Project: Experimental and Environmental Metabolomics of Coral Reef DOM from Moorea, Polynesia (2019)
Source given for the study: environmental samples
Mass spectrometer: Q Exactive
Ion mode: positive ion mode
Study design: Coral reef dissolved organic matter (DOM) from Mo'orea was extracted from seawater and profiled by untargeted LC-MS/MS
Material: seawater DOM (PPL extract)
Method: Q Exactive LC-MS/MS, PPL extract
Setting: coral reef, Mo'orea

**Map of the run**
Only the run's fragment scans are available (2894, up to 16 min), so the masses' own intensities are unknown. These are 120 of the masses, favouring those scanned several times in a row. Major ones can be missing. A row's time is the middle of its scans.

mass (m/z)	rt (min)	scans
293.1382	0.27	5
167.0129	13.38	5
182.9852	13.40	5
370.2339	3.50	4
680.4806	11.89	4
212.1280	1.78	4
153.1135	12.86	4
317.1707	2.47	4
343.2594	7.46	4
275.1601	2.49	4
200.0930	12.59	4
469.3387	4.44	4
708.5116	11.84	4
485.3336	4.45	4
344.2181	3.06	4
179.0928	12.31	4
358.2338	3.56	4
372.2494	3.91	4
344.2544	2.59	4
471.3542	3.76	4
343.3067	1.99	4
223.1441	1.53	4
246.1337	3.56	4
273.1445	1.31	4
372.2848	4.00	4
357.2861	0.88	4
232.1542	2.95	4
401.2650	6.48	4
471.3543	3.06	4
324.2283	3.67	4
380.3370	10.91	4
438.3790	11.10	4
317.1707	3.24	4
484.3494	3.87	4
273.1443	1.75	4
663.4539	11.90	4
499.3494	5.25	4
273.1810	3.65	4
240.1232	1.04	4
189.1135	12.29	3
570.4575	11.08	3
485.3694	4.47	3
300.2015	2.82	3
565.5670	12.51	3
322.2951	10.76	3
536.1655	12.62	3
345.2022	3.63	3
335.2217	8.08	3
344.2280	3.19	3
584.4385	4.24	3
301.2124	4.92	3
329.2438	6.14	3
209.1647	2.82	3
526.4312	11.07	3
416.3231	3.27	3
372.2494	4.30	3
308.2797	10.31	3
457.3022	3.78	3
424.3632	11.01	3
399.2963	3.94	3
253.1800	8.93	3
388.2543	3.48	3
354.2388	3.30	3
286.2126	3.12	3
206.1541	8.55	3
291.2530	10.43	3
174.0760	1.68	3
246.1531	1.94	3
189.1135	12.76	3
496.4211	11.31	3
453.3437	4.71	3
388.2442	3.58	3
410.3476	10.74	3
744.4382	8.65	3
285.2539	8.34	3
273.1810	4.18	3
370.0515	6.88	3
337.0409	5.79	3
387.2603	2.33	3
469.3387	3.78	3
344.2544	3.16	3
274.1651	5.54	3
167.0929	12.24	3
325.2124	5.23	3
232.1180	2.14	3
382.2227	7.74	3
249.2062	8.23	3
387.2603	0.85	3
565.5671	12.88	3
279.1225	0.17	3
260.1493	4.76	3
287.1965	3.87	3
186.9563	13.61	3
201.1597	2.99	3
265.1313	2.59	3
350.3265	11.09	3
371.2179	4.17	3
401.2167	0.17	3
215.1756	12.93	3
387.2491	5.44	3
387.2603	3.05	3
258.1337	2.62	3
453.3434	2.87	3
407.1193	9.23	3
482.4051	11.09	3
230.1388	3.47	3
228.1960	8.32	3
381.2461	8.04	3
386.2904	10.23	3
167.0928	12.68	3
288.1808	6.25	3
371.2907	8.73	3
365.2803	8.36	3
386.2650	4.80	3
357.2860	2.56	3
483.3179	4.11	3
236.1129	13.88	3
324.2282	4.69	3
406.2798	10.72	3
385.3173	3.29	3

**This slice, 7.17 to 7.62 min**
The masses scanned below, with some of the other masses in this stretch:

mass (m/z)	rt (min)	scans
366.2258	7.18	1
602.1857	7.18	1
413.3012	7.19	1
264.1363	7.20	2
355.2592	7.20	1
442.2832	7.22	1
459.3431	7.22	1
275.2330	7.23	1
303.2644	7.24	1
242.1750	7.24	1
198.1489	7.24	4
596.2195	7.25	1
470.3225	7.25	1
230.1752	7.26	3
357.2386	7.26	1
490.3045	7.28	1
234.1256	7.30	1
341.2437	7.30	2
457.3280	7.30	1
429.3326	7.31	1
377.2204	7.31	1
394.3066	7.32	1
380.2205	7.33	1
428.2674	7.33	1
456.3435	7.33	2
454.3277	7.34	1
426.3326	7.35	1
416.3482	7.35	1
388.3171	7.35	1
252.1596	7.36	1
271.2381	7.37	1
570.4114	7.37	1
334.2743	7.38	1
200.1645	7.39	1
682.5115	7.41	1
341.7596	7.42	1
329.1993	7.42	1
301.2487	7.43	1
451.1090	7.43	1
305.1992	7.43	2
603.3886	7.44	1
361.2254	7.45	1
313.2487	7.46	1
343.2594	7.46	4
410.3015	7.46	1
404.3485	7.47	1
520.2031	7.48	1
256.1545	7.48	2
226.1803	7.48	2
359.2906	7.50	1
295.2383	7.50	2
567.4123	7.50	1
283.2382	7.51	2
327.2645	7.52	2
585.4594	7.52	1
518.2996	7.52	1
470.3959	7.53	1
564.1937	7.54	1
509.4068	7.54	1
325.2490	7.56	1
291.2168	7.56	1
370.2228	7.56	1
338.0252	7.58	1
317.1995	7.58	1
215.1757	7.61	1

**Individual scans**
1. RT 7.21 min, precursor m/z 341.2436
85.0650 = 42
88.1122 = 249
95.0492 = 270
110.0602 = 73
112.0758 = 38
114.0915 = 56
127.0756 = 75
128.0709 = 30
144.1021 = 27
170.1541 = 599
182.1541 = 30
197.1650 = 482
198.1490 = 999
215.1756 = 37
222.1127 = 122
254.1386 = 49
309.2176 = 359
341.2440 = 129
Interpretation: C18H33N2O4+; most likely C18H32N2O4 as [M+H]+. No structure assigned. Estimated probability 0.81.
Peak assignments: 341.2440 = C18H33N2O4+ precursor; 309.2176 = C17H29N2O3+ (CH4O lost); 254.1386 = C13H20NO4+ (C5H13N lost); 198.1490 = C11H20NO2+; 197.1650 = C11H21N2O+; 170.1541 = C10H20NO+; 127.0756 = C7H11O2+; 114.0915 = C6H12NO+; 110.0602 = C6H8NO+; 95.0492 = C6H7O+; 88.1122 = C5H14N+; 85.0650 = C5H9O+

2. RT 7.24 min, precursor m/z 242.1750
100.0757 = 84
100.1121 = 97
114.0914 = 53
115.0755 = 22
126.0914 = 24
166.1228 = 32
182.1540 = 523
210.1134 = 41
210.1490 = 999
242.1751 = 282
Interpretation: C13H24NO3+; most likely C13H23NO3 as [M+H]+. No structure assigned. Estimated probability 0.98.
Peak assignments: 242.1751 = C13H24NO3+ precursor; 210.1490 = C12H20NO2+ (CH4O lost); 182.1540 = C11H20NO+ (C2H4O2 lost); 114.0914 = C6H12NO+; 100.1121 = C6H14N+; 100.0757 = C5H10NO+

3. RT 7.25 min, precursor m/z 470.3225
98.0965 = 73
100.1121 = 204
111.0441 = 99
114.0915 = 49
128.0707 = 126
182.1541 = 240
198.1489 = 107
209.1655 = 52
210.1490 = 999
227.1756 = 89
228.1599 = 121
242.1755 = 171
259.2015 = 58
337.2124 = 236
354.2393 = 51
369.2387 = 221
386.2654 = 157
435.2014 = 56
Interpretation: C24H44N3O6+; most likely C24H43N3O6 as [M+H]+. No structure assigned. Estimated probability 0.79.
Peak assignments: 386.2654 = C19H36N3O5+ (C5H8O lost); 369.2387 = C19H33N2O5+; 354.2393 = C18H32N3O4+; 337.2124 = C18H29N2O4+; 259.2015 = C13H27N2O3+; 242.1755 = C13H24NO3+; 228.1599 = C12H22NO3+; 227.1756 = C12H23N2O2+; 210.1490 = C12H20NO2+; 209.1655 = C12H21N2O+; 198.1489 = C11H20NO2+; 182.1541 = C11H20NO+; 114.0915 = C6H12NO+; 111.0441 = C6H7O2+; 100.1121 = C6H14N+; 98.0965 = C6H12N+

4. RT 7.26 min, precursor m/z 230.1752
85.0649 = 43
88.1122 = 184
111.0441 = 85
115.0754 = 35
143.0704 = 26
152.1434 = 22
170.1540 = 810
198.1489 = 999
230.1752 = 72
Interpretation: Ion formula C12H24NO3+; adduct and structure open. Estimated probability 1.00. Likely class: Fatty Acyls.
Peak assignments: 230.1752 = C12H24NO3+ precursor; 198.1489 = C11H20NO2+ (CH4O lost); 170.1540 = C10H20NO+ (C2H4O2 lost); 111.0441 = C6H7O2+; 88.1122 = C5H14N+; 85.0649 = C5H9O+

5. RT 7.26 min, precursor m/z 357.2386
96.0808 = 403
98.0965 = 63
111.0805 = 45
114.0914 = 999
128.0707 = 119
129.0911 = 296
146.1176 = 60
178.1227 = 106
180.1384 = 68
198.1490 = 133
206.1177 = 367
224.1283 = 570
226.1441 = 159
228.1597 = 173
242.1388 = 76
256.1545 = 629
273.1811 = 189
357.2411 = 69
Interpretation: Ion formula C18H33N2O5+; adduct and structure open. Estimated probability 0.91.
Peak assignments: 357.2411 = C18H33N2O5+ precursor; 273.1811 = C13H25N2O4+ (C5H8O lost); 256.1545 = C13H22NO4+; 242.1388 = C12H20NO4+; 228.1597 = C12H22NO3+; 226.1441 = C12H20NO3+; 224.1283 = C12H18NO3+; 198.1490 = C11H20NO2+; 180.1384 = C11H18NO+; 178.1227 = C11H16NO+; 146.1176 = C7H16NO2+; 129.0911 = C7H13O2+; 114.0914 = C6H12NO+; 111.0805 = C7H11O+; 98.0965 = C6H12N+; 96.0808 = C6H10N+

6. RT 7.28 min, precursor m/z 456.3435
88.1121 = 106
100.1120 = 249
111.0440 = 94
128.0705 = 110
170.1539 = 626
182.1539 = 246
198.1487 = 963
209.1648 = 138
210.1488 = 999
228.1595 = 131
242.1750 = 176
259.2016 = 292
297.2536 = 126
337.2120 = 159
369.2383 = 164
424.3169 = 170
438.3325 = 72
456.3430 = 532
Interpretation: C24H46N3O5+; most likely C24H45N3O5 as [M+H]+. No structure assigned. Estimated probability 0.98.
Peak assignments: 456.3430 = C24H46N3O5+ precursor; 438.3325 = C24H44N3O4+ (H2O lost); 424.3169 = C23H42N3O4+ (CH4O lost); 369.2383 = C19H33N2O5+ (C5H13N lost); 297.2536 = C17H33N2O2+; 259.2016 = C13H27N2O3+; 242.1750 = C13H24NO3+; 228.1595 = C12H22NO3+; 210.1488 = C12H20NO2+; 209.1648 = C12H21N2O+; 198.1487 = C11H20NO2+; 182.1539 = C11H20NO+; 170.1539 = C10H20NO+; 111.0440 = C6H7O2+; 100.1120 = C6H14N+; 88.1121 = C5H14N+

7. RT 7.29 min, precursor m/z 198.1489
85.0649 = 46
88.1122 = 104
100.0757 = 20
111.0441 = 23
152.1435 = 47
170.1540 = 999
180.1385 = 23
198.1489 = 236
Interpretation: Ion formula C11H20NO2+; adduct and structure open. May be an in-source fragment. Estimated probability 1.00.
Peak assignments: 198.1489 = C11H20NO2+ precursor; 170.1540 = C10H20NO+ (CO lost); 152.1435 = C10H18N+ (CH2O2 lost); 88.1122 = C5H14N+; 85.0649 = C5H9O+

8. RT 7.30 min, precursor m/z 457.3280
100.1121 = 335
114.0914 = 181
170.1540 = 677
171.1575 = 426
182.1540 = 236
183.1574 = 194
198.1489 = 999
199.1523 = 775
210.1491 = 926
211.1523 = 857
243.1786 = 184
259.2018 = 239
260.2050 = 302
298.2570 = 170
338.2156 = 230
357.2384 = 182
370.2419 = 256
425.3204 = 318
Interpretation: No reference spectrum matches. Formula: undetermined. Low-mass fragments fit 170.1540 C10H20NO+, 114.0914 C6H12NO+, 100.1121 C6H14N+.

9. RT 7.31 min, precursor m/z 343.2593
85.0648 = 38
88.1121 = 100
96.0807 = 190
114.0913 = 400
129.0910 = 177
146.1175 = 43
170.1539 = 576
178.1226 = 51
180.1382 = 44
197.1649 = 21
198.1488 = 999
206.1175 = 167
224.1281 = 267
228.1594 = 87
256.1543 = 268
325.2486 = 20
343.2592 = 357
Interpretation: Ion formula C18H35N2O4+; adduct and structure open. Estimated probability 1.00.
Peak assignments: 343.2592 = C18H35N2O4+ precursor; 256.1543 = C13H22NO4+ (C5H13N lost); 228.1594 = C12H22NO3+; 198.1488 = C11H20NO2+; 180.1382 = C11H18NO+; 178.1226 = C11H16NO+; 170.1539 = C10H20NO+; 146.1175 = C7H16NO2+; 129.0910 = C7H13O2+; 114.0913 = C6H12NO+; 96.0807 = C6H10N+; 88.1121 = C5H14N+

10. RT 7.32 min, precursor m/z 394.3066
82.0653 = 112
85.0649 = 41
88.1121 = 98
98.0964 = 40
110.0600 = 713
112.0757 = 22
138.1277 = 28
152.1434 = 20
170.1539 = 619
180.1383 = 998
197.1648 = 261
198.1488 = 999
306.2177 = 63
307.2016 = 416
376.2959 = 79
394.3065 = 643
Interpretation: Ion formula C22H40N3O3+; adduct and structure open. Estimated probability 0.97.
Peak assignments: 394.3065 = C22H40N3O3+ precursor; 376.2959 = C22H38N3O2+ (H2O lost); 307.2016 = C17H27N2O3+ (C5H13N lost); 306.2177 = C17H28N3O2+ (C5H12O lost); 198.1488 = C11H20NO2+; 197.1648 = C11H21N2O+; 180.1383 = C11H18NO+; 170.1539 = C10H20NO+; 110.0600 = C6H8NO+; 98.0964 = C6H12N+; 88.1121 = C5H14N+; 85.0649 = C5H9O+; 82.0653 = C5H8N+

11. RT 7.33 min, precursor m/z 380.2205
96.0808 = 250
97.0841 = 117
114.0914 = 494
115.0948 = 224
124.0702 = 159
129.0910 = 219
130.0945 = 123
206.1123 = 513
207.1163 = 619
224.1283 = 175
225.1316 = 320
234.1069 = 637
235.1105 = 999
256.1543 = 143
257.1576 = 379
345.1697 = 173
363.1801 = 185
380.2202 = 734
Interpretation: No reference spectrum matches. Formula: undetermined. Low-mass fragments fit 129.0910 C7H13O2+, 114.0914 C6H12NO+, 96.0808 C6H10N+.

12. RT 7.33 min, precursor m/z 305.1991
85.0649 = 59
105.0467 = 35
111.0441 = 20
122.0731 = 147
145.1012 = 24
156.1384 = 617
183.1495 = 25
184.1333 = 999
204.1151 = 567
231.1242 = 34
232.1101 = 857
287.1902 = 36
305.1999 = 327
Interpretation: Ion formula probably C19H26N2Na+. This ion alone may not settle the call. Much of the strong signal is not assigned to this ion.

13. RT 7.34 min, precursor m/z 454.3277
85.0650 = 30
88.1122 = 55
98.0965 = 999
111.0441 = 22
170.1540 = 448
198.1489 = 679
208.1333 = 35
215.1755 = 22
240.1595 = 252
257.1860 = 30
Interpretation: Best formula C24H43N3O5 as [M+H]+; not identified further.
Peak assignments: 240.1595 = C13H22NO3+; 198.1489 = C11H20NO2+; 170.1540 = C10H20NO+; 98.0965 = C6H12N+; 88.1122 = C5H14N+

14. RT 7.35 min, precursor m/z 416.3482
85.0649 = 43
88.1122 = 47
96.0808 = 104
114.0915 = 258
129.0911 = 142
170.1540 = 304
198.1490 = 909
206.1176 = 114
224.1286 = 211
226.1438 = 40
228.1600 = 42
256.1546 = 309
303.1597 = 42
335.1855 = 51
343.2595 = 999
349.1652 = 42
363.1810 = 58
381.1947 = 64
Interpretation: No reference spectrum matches. Tentative formulas, best first: C22H46N3O4+, score 0.39. Low-mass fragments fit 170.1540 C10H20NO+, 129.0911 C7H13O2+, 114.0915 C6H12NO+, 96.0808 C6H10N+.

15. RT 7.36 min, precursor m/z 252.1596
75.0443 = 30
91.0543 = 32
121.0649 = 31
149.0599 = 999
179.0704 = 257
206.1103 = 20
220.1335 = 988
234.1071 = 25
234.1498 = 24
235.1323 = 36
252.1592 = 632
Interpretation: C14H22NO3+; most likely C14H21NO3 as [M+H]+. No structure assigned. Estimated probability 1.00. Likely class: Benzene and substituted derivatives.
Peak assignments: 252.1592 = C14H22NO3+ precursor; 220.1335 = C13H18NO2+ (CH4O lost); 179.0704 = C10H11O3+ (C4H11N lost); 149.0599 = C9H9O2+
Possible structures for C14H21NO3 [M+H]+ (probability): CCN(CC)C(=O)c1cccc(C(OC)OC)c1 (in silico) 14%; N,N-diethyl-4-methoxy-3-(methoxymethyl)benzamide, CCN(CC)C(=O)c1ccc(OC)c(COC)c1 4%; not listed 82%

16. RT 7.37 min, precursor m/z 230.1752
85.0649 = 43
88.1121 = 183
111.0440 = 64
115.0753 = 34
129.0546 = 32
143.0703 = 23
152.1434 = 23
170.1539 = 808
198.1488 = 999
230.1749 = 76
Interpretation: C12H24NO3+; most likely C12H23NO3 as [M+H]+. No structure assigned. Estimated probability 1.00. Likely class: Fatty Acyls.
Peak assignments: 230.1749 = C12H24NO3+ precursor; 198.1488 = C11H20NO2+ (CH4O lost); 170.1539 = C10H20NO+ (C2H4O2 lost); 111.0440 = C6H7O2+; 88.1121 = C5H14N+; 85.0649 = C5H9O+

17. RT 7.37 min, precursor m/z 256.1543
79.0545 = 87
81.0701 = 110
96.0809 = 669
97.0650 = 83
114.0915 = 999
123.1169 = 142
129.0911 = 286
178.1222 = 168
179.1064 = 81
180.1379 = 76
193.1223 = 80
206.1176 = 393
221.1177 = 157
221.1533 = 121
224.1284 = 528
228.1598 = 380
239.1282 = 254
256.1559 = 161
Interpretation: Ion formula C13H22NO4+; adduct and structure open. Estimated probability 0.98.
Peak assignments: 256.1559 = C13H22NO4+ precursor; 239.1282 = C13H19O4+ (NH3 lost); 228.1598 = C12H22NO3+ (CO lost); 224.1284 = C12H18NO3+ (CH4O lost); 221.1177 = C13H17O3+ (H2O + NH3 lost); 206.1176 = C12H16NO2+; 193.1223 = C12H17O2+ (CH5NO2 lost); 180.1379 = C11H18NO+ (C2H4O3 lost); 179.1064 = C11H15O2+ (C2H7NO2 lost); 178.1222 = C11H16NO+ (C2H6O3 lost); 129.0911 = C7H13O2+; 123.1169 = C9H15+; 114.0915 = C6H12NO+; 97.0650 = C6H9O+; 96.0809 = C6H10N+; 81.0701 = C6H9+; 79.0545 = C6H7+

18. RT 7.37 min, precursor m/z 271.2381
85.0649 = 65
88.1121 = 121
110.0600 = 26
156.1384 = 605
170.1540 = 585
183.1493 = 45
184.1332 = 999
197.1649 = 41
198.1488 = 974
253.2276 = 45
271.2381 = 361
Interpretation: C15H31N2O2+; most likely C15H30N2O2 as [M+H]+. No structure assigned. Estimated probability 0.99.
Peak assignments: 271.2381 = C15H31N2O2+ precursor; 253.2276 = C15H29N2O+ (H2O lost); 198.1488 = C11H20NO2+ (C4H11N lost); 197.1649 = C11H21N2O+ (C4H10O lost); 184.1332 = C10H18NO2+ (C5H13N lost); 183.1493 = C10H19N2O+ (C5H12O lost); 170.1540 = C10H20NO+; 156.1384 = C9H18NO+; 88.1121 = C5H14N+; 85.0649 = C5H9O+
Possible structures for C15H30N2O2 [M+H]+ (probability): CCCCCNC(=O)CCCCC(=O)NCCCC (in silico) 15%; not listed 85%

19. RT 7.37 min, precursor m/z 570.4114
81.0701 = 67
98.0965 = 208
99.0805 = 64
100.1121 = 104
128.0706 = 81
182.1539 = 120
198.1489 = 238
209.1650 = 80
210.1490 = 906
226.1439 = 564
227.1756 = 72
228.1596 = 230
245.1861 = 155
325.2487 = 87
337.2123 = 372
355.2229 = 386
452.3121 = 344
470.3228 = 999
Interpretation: Ion formula C30H56N3O7+; adduct and structure open. Estimated probability 0.95.
Peak assignments: 470.3228 = C24H44N3O6+; 452.3121 = C24H42N3O5+; 355.2229 = C18H31N2O5+; 337.2123 = C18H29N2O4+; 325.2487 = C18H33N2O3+; 245.1861 = C12H25N2O3+; 228.1596 = C12H22NO3+; 227.1756 = C12H23N2O2+; 226.1439 = C12H20NO3+; 210.1490 = C12H20NO2+; 209.1650 = C12H21N2O+; 198.1489 = C11H20NO2+; 182.1539 = C11H20NO+; 100.1121 = C6H14N+; 99.0805 = C6H11O+; 98.0965 = C6H12N+; 81.0701 = C6H9+

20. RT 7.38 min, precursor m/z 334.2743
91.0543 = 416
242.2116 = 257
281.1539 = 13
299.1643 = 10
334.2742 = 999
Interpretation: C21H36NO2+; most likely C21H36NO2 as [M]+. No structure assigned. Estimated probability 0.96. Likely class: Benzene and substituted derivatives.
Peak assignments: 334.2742 = C21H36NO2+ precursor; 242.2116 = C14H28NO2+ (C7H8 lost); 91.0543 = C7H7+
Possible structures for C21H36NO2 [M]+ (probability): C[N+](C)(CCCCCCCCCCCC(=O)O)Cc1ccccc1 (in silico) 20%; not listed 80%

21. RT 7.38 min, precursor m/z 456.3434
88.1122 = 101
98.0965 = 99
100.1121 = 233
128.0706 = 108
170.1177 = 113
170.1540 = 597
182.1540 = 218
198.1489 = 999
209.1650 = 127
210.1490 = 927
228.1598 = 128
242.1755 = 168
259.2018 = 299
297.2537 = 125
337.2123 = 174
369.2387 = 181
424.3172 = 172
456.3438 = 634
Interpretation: C24H46N3O5+; most likely C24H45N3O5 as [M+H]+. No structure assigned. Estimated probability 0.97.
Peak assignments: 456.3438 = C24H46N3O5+ precursor; 424.3172 = C23H42N3O4+ (CH4O lost); 369.2387 = C19H33N2O5+ (C5H13N lost); 297.2537 = C17H33N2O2+; 259.2018 = C13H27N2O3+; 242.1755 = C13H24NO3+; 228.1598 = C12H22NO3+; 210.1490 = C12H20NO2+; 209.1650 = C12H21N2O+; 198.1489 = C11H20NO2+; 182.1540 = C11H20NO+; 170.1540 = C10H20NO+; 170.1177 = C9H16NO2+; 100.1121 = C6H14N+; 98.0965 = C6H12N+; 88.1122 = C5H14N+

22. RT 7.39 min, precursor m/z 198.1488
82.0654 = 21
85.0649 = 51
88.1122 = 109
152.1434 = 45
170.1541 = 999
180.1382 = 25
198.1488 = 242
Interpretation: Ion formula C11H20NO2+; adduct and structure open. May be an in-source fragment. Estimated probability 1.00.
Peak assignments: 198.1488 = C11H20NO2+ precursor; 170.1541 = C10H20NO+ (CO lost); 152.1434 = C10H18N+ (CH2O2 lost); 88.1122 = C5H14N+; 85.0649 = C5H9O+

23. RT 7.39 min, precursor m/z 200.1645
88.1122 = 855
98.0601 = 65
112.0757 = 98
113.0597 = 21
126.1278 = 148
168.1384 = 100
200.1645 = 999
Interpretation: Ion formula C11H22NO2+; adduct and structure open. Estimated probability 0.99.
Peak assignments: 200.1645 = C11H22NO2+ precursor; 168.1384 = C10H18NO+ (CH4O lost); 126.1278 = C8H16N+ (C3H6O2 lost); 112.0757 = C6H10NO+ (C5H12O lost); 98.0601 = C5H8NO+; 88.1122 = C5H14N+

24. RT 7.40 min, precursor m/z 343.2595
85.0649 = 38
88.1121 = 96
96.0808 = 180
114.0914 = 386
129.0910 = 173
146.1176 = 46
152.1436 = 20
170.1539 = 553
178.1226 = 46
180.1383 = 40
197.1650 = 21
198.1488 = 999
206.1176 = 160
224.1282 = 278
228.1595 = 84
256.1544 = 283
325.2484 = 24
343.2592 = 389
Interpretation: Ion formula C18H35N2O4+; adduct and structure open. Estimated probability 1.00.
Peak assignments: 343.2592 = C18H35N2O4+ precursor; 256.1544 = C13H22NO4+ (C5H13N lost); 228.1595 = C12H22NO3+; 198.1488 = C11H20NO2+; 180.1383 = C11H18NO+; 178.1226 = C11H16NO+; 170.1539 = C10H20NO+; 146.1176 = C7H16NO2+; 129.0910 = C7H13O2+; 114.0914 = C6H12NO+; 96.0808 = C6H10N+; 88.1121 = C5H14N+

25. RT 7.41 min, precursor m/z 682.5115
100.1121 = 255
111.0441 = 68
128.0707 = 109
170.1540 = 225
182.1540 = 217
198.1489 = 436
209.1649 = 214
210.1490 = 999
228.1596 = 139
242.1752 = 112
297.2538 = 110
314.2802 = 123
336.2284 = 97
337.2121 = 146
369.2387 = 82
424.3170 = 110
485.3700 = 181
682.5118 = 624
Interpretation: C36H68N5O7+; most likely C36H67N5O7 as [M+H]+. No structure assigned. Estimated probability 0.93.
Peak assignments: 682.5118 = C36H68N5O7+ precursor; 485.3700 = C25H49N4O5+; 424.3170 = C23H42N3O4+; 369.2387 = C19H33N2O5+; 337.2121 = C18H29N2O4+; 336.2284 = C18H30N3O3+; 314.2802 = C17H36N3O2+; 297.2538 = C17H33N2O2+; 242.1752 = C13H24NO3+; 228.1596 = C12H22NO3+; 210.1490 = C12H20NO2+; 209.1649 = C12H21N2O+; 198.1489 = C11H20NO2+; 182.1540 = C11H20NO+; 170.1540 = C10H20NO+; 111.0441 = C6H7O2+; 100.1121 = C6H14N+

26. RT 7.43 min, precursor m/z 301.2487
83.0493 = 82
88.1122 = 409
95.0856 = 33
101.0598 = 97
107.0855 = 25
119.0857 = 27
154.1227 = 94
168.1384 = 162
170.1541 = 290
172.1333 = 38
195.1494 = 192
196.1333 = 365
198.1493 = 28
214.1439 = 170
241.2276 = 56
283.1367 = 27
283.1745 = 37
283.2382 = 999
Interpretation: C16H33N2O3+; most likely C16H32N2O3 as [M+H]+. No structure assigned. Estimated probability 0.99.
Peak assignments: 283.2382 = C16H31N2O2+ (H2O lost); 241.2276 = C14H29N2O+ (C2H4O2 lost); 214.1439 = C11H20NO3+ (C5H13N lost); 170.1541 = C10H20NO+; 168.1384 = C10H18NO+; 154.1227 = C9H16NO+; 101.0598 = C5H9O2+; 88.1122 = C5H14N+; 83.0493 = C5H7O+

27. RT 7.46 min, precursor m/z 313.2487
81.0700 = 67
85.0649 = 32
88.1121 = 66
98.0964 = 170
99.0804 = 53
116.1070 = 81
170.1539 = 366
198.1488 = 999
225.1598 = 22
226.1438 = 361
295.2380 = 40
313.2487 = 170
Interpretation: C17H33N2O3+; most likely C17H32N2O3 as [M+H]+. No structure assigned. Estimated probability 0.86.
Peak assignments: 313.2487 = C17H33N2O3+ precursor; 295.2380 = C17H31N2O2+ (H2O lost); 226.1438 = C12H20NO3+ (C5H13N lost); 198.1488 = C11H20NO2+; 170.1539 = C10H20NO+; 116.1070 = C6H14NO+; 99.0804 = C6H11O+; 98.0964 = C6H12N+; 88.1121 = C5H14N+; 81.0700 = C6H9+
Possible structures for C17H32N2O3 [M+H]+ (probability): CCCCCNC(=O)CCCCC(=O)NCCCCCC=O (in silico) 11%; not listed 89%

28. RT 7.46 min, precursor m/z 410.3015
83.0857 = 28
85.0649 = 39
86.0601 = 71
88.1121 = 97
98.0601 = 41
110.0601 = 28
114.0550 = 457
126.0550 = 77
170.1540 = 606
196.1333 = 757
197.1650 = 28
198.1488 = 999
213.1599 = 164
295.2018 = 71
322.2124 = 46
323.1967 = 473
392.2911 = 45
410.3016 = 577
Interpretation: C22H40N3O4+; most likely C22H39N3O4 as [M+H]+. No structure assigned. Estimated probability 0.84.
Peak assignments: 410.3016 = C22H40N3O4+ precursor; 392.2911 = C22H38N3O3+ (H2O lost); 323.1967 = C17H27N2O4+ (C5H13N lost); 322.2124 = C17H28N3O3+ (C5H12O lost); 295.2018 = C16H27N2O3+; 213.1599 = C11H21N2O2+; 198.1488 = C11H20NO2+; 196.1333 = C11H18NO2+; 170.1540 = C10H20NO+; 126.0550 = C6H8NO2+; 114.0550 = C5H8NO2+; 98.0601 = C5H8NO+; 88.1121 = C5H14N+; 86.0601 = C4H8NO+

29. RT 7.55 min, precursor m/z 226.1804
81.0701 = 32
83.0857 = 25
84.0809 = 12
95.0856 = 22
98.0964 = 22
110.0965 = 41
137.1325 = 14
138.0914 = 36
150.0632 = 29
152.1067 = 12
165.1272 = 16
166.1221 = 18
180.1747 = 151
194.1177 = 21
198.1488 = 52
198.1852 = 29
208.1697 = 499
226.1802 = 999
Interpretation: C13H24NO2+; most likely C13H23NO2 as [M+H]+. No structure assigned. Estimated probability 0.85.
Peak assignments: 226.1802 = C13H24NO2+ precursor; 208.1697 = C13H22NO+ (H2O lost); 198.1852 = C12H24NO+ (CO lost); 198.1488 = C11H20NO2+ (C2H4 lost); 180.1747 = C12H22N+ (CH2O2 lost); 138.0914 = C8H12NO+ (C5H12O lost); 110.0965 = C7H12N+; 98.0964 = C6H12N+; 95.0856 = C7H11+; 83.0857 = C6H11+; 81.0701 = C6H9+

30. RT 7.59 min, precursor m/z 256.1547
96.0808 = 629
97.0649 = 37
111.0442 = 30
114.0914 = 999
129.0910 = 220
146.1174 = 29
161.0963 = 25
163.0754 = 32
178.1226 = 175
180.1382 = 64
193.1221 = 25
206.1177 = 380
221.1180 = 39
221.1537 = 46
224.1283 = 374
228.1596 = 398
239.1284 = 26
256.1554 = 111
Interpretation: Ion formula C13H22NO4+; adduct and structure open. Estimated probability 1.00. Likely class: Fatty Acyls.
Peak assignments: 256.1554 = C13H22NO4+ precursor; 228.1596 = C12H22NO3+ (CO lost); 224.1283 = C12H18NO3+ (CH4O lost); 206.1177 = C12H16NO2+; 180.1382 = C11H18NO+ (C2H4O3 lost); 178.1226 = C11H16NO+ (C2H6O3 lost); 129.0910 = C7H13O2+; 114.0914 = C6H12NO+; 96.0808 = C6H10N+

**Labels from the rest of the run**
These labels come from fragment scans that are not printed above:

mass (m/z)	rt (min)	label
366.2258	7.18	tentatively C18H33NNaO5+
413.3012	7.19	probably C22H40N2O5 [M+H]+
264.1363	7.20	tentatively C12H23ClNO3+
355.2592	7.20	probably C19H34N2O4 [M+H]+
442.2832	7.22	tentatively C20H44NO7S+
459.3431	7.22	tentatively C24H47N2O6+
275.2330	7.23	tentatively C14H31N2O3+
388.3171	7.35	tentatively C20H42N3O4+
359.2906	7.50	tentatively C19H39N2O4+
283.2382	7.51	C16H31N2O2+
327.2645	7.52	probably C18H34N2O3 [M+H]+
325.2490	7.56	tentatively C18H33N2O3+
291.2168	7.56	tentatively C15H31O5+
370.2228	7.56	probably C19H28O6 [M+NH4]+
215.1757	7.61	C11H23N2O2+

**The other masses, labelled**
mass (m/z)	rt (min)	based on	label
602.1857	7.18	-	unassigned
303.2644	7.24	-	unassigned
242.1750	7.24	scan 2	probably C13H23NO3 [M+H]+
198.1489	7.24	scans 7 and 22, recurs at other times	C11H20NO2+ (perhaps background, or a peak's tail)
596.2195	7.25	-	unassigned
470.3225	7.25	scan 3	probably C24H43N3O6 [M+H]+
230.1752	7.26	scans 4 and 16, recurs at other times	probably C12H23NO3 [M+H]+ (perhaps background, or a peak's tail)
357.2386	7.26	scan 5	C18H33N2O5+
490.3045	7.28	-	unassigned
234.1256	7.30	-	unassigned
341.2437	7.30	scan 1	probably C18H32N2O4 [M+H]+
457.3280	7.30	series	likely an ethoxylated polymer, in a series 44.026 Da apart in neutral mass
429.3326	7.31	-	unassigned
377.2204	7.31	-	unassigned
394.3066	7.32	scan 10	C22H40N3O3+
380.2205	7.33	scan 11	unassigned
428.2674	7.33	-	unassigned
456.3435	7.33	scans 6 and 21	probably C24H45N3O5 [M+H]+
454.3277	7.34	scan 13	probably C24H43N3O5 [M+H]+
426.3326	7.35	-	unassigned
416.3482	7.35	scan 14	unassigned
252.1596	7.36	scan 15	probably C14H21NO3 [M+H]+
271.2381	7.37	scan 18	probably C15H30N2O2 [M+H]+
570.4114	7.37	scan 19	C30H56N3O7+
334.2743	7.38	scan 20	probably C21H36NO2 [M]+
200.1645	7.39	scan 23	C11H22NO2+
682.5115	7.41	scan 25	probably C36H67N5O7 [M+H]+
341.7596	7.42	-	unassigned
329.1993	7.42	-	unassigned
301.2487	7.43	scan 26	probably C16H32N2O3 [M+H]+
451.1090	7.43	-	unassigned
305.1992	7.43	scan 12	tentatively C19H26N2Na+ (the spectrum may be mixed)
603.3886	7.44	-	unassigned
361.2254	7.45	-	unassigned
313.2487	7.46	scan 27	probably C17H32N2O3 [M+H]+
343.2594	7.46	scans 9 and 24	C18H35N2O4+
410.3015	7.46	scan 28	probably C22H39N3O4 [M+H]+
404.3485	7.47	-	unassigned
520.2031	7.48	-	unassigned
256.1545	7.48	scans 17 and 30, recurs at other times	C13H22NO4+ (perhaps background, or a peak's tail)
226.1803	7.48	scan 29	probably C13H23NO2 [M+H]+
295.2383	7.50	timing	probably [M+H-H2O]+ of the molecule that gives 313.2487 (C17H32N2O3)
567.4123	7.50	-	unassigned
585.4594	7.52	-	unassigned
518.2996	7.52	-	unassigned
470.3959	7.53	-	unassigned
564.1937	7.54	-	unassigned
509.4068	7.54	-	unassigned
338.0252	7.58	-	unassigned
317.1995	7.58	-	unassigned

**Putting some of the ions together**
- At 7.46 min, 2 masses probably come from one molecule, C17H32N2O3: 313.2487 [M+H]+ and 295.2383 [M+H-H2O]+.